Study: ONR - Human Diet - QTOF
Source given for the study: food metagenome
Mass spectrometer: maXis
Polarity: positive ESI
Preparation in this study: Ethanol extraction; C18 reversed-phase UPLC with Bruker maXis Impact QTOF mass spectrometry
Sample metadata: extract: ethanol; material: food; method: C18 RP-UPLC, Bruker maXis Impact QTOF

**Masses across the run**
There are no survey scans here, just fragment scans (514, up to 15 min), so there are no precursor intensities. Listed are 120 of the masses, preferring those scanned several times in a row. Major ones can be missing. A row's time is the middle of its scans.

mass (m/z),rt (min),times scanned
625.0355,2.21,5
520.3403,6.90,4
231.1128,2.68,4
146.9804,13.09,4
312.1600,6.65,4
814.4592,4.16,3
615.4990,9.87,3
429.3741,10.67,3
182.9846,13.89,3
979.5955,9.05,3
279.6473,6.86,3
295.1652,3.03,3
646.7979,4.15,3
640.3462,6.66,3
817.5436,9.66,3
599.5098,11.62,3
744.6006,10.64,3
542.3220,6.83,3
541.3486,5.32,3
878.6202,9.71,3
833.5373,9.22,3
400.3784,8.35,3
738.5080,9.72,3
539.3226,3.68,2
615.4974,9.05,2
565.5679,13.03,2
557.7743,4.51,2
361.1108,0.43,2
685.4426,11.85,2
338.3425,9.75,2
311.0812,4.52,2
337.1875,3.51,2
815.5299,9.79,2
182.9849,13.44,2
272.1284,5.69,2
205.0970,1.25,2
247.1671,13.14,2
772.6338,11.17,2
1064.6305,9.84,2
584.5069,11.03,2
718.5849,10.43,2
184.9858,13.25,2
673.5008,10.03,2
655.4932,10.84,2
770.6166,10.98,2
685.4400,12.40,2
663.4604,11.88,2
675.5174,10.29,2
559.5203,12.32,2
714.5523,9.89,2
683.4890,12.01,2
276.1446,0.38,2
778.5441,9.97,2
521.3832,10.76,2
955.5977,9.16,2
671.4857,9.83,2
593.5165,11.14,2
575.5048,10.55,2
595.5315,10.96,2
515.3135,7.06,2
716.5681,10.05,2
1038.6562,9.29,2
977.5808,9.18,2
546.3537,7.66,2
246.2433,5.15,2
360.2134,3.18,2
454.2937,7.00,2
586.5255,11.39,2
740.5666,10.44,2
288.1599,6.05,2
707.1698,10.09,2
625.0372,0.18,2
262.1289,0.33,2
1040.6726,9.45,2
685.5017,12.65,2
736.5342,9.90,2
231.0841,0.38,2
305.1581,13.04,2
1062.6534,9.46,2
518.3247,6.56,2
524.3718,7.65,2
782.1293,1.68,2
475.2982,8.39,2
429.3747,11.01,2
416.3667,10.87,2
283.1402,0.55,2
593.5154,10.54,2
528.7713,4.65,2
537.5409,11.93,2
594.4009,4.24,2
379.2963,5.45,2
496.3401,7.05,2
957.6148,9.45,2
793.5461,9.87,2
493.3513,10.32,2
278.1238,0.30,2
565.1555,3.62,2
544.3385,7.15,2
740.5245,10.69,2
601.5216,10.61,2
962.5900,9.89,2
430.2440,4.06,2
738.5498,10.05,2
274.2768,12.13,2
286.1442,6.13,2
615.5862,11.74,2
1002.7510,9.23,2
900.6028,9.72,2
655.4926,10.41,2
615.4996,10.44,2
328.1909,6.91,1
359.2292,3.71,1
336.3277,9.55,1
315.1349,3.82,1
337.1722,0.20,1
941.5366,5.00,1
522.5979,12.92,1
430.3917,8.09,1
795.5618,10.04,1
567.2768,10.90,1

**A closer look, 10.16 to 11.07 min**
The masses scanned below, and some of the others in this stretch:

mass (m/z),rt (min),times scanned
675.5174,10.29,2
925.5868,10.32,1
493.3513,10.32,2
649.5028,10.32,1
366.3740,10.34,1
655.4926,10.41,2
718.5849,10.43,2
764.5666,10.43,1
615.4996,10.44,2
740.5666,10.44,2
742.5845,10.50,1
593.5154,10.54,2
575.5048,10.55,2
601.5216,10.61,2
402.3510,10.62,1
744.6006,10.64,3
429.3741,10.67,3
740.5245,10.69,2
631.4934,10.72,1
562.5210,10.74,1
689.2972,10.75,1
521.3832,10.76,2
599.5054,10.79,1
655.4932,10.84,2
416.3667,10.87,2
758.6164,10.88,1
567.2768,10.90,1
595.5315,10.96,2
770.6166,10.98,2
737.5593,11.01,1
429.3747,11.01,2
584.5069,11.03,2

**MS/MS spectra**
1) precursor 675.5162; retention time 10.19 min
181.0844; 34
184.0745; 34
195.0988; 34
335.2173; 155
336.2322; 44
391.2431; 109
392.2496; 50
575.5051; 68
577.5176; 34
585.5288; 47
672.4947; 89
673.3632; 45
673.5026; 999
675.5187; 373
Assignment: Tentative composition C39H72NaO7+. A better scan would help confirm this.

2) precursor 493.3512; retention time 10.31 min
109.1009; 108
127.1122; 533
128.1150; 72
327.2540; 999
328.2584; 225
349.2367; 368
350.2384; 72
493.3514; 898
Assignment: Tentative composition C27H50NaO6+.

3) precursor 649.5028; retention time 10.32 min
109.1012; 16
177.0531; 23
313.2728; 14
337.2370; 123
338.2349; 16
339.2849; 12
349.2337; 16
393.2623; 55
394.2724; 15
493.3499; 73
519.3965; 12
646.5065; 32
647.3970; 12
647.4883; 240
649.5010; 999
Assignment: Tentative composition C37H70NaO7+.

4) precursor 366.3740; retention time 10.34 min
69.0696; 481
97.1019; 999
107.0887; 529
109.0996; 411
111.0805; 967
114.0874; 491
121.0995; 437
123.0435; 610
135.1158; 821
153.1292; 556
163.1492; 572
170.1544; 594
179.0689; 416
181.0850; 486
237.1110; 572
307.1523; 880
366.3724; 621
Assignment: Tentative composition C24H48NO+. A better scan would help confirm this.

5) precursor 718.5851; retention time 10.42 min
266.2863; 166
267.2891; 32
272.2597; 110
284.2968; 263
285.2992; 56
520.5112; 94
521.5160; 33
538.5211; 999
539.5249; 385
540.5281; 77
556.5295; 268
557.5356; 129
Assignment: Neutral losses: C6H12O6 to 538.5211. Likely the lipid HexCer 34:0;O3 (C40H79NO9, [M+H]+). (p = 0.77)

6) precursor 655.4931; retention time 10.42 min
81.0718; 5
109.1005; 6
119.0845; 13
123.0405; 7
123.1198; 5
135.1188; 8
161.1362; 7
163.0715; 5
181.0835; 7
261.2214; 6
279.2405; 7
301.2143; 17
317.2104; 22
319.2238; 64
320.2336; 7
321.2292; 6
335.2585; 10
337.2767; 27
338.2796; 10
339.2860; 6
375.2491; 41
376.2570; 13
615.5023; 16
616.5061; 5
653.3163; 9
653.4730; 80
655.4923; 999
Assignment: Tentative composition C39H68NaO6+.

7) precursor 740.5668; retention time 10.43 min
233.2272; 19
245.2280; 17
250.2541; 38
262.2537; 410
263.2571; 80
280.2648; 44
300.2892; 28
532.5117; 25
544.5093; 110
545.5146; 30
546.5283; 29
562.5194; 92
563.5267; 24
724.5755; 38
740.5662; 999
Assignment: Comes out with scan 5, and together they fit one molecule, C40H79NO9, as [M+H]+ there and [M+Na]+ here. A weak lead: HexCer 34:0;O3, C40H79NO9, [M+Na]+. This ion alone may not settle the call. (p = 0.68)

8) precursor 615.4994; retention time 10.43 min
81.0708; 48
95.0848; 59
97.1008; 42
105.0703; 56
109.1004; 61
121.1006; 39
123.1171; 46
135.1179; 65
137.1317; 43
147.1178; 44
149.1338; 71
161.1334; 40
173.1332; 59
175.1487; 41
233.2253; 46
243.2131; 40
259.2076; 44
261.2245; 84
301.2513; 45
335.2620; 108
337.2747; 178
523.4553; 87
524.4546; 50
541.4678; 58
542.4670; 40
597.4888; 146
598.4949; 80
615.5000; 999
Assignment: Neutral losses: H2O to 597.4888. Tentative composition C39H67O5+.

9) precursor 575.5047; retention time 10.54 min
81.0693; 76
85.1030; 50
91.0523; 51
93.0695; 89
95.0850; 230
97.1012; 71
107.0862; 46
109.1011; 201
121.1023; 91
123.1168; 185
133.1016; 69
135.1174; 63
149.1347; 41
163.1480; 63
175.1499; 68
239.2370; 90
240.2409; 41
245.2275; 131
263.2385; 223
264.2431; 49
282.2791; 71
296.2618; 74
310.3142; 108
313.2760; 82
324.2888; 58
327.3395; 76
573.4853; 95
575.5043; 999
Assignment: Likely formula C37H68O5 ([M+H-H2O]+, ion C37H67O4+).

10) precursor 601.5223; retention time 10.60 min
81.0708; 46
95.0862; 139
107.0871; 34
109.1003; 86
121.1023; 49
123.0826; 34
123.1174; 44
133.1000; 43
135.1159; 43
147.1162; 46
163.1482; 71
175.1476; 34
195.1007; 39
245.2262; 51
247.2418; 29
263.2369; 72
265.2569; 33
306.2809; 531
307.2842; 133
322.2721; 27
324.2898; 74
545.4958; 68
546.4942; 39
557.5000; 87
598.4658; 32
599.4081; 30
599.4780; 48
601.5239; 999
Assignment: Small ions: 163.1482 C12H19+, 147.1162 C11H15+, 123.1174 C9H15+, 95.0862 C7H11+. Formula: undetermined. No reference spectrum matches.

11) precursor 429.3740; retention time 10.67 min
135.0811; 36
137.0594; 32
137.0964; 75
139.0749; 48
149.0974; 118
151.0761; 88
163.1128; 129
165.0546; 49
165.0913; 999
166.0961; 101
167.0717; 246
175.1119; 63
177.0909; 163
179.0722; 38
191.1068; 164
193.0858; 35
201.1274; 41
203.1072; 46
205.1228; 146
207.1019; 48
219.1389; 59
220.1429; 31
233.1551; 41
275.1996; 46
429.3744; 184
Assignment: Tentative composition C29H49O2+. (p = 0.58)

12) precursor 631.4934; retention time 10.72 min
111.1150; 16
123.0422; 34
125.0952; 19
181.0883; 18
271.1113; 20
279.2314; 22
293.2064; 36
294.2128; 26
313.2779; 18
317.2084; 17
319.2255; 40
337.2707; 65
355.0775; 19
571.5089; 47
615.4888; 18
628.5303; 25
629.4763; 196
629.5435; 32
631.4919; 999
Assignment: Composition C37H68NaO6+; not identified further. A better scan would help confirm this.

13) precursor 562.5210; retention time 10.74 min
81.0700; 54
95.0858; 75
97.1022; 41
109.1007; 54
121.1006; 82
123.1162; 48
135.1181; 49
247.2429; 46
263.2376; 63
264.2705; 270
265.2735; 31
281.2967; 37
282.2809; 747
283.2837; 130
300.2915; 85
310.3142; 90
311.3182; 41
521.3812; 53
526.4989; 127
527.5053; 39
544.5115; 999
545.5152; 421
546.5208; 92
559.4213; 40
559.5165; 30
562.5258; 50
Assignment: Neutral losses: H2O to 544.5115, 2 H2O to 526.4989. Likely the lipid Cer 36:3;O2 (C36H67NO3, [M+H]+). (p = 0.89)

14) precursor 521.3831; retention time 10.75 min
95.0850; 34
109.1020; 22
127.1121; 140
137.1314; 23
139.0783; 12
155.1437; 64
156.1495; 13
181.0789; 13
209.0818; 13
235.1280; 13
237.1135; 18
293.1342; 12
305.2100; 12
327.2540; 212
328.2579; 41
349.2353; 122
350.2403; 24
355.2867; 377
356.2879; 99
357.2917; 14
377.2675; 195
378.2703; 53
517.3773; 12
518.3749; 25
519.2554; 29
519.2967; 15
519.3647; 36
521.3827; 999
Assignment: Composition C29H54NaO6+; not identified further. (p = 1.00) Class: Glycerolipids.

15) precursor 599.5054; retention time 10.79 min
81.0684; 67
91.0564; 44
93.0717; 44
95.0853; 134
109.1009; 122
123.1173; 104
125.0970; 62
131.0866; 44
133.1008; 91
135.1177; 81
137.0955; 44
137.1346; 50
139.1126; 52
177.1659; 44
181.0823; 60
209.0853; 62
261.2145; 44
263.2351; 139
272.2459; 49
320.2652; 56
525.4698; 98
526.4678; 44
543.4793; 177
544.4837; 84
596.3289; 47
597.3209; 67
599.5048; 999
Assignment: Tentative composition C39H67O4+. (p = 0.72)

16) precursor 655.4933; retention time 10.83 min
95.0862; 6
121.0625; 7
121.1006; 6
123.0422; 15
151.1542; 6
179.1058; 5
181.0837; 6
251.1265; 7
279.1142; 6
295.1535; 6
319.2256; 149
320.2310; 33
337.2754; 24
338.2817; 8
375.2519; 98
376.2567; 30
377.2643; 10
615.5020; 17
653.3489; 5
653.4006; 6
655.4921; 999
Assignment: Likely formula C39H68O6 ([M+Na]+, ion C39H68NaO6+). (p = 0.75)

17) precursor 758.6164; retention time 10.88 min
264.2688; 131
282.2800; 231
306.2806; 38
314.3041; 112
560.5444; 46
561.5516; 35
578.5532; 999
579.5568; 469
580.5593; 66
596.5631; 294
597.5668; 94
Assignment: Neutral losses: C6H10O5 to 596.5631, C6H12O6 to 578.5532. A weak lead: HexCer 37:1;O3, C43H83NO9, [M+H]+. (p = 0.64)

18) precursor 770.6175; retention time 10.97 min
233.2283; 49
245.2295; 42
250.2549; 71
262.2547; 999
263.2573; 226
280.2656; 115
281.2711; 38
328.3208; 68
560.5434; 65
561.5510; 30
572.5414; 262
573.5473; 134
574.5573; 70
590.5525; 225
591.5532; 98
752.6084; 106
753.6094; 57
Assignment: Neutral losses: H2O to 752.6084, C6H12O6 to 590.5525. Composition C44H84NO9+; not identified further. A better scan would help confirm this.

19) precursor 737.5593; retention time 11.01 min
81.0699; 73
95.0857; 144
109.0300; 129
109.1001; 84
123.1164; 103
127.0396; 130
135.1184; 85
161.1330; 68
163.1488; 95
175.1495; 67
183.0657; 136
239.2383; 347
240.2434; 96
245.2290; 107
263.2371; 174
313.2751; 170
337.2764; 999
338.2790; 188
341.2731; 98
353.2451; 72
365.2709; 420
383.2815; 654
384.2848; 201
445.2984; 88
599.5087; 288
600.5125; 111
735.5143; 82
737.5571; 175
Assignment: Small ions: 163.1488 C12H19+, 127.0396 C6H7O3+, 123.1164 C9H15+, 95.0857 C7H11+, 81.0699 C6H9+. Formula: undetermined. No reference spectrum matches.

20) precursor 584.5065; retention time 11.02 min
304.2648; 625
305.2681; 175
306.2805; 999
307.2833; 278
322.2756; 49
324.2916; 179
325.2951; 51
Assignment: Likely formula C38H65NO3 ([M+H]+, ion C38H66NO3+). (p = 0.84). Class: Fatty Acyls.
Ranked candidates for C38H65NO3 [M+H]+:
  CCC=CCC=CCC=CCCCCCCCC(=O)NCCOC(=O)CCCCCCCC=CCC=CCCCCC (in silico) (11%)
  not listed (89%)

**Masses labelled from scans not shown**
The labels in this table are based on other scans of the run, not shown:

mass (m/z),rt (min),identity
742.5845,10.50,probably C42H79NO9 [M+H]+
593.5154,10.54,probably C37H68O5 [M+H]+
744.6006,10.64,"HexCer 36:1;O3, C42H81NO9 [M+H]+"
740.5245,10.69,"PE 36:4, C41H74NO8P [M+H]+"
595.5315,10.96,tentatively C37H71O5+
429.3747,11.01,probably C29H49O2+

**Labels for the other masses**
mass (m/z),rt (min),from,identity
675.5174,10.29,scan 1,tentatively C39H72NaO7+
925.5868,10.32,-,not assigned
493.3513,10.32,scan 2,tentatively C27H50NaO6+
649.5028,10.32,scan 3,tentatively C37H70NaO7+
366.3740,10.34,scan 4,tentatively C24H48NO+
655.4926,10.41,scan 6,tentatively C39H68NaO6+
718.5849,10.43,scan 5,"likely HexCer 34:0;O3, C40H79NO9 [M+H]+"
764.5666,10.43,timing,probably [M+Na]+ of the molecule that gives 742.5845 (C42H79NO9)
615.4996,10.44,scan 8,tentatively C39H67O5+
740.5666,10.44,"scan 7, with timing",probably [M+Na]+ of the molecule that gives 718.5849 (likely HexCer 34:0;O3)
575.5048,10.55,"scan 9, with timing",probably [M+H-H2O]+ of the molecule that gives 593.5154 (C37H68O5)
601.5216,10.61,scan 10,not assigned
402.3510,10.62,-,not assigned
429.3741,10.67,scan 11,tentatively C29H49O2+
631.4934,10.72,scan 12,probably C37H68NaO6+
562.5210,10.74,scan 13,"likely Cer 36:3;O2, C36H67NO3 [M+H]+"
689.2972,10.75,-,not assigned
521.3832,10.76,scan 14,C29H54NaO6+
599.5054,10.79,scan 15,tentatively C39H67O4+
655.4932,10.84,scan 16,probably C39H68O6 [M+Na]+
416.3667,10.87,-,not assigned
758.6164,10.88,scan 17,"tentatively HexCer 37:1;O3, C43H83NO9 [M+H]+"
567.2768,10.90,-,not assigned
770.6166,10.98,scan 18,probably C44H84NO9+
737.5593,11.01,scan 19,not assigned
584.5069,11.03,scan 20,probably C38H65NO3 [M+H]+

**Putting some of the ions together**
- At 10.43 min, 2 masses probably come from one molecule, likely HexCer 34:0;O3 (C40H79NO9): 718.5849 [M+H]+ and 740.5666 [M+Na]+.
- At 10.50 min, 2 masses probably come from one molecule, C42H79NO9: 742.5845 [M+H]+ and 764.5666 [M+Na]+.
- At 10.54 min, 2 masses probably come from one molecule, C37H68O5: 593.5154 [M+H]+ and 575.5048 [M+H-H2O]+.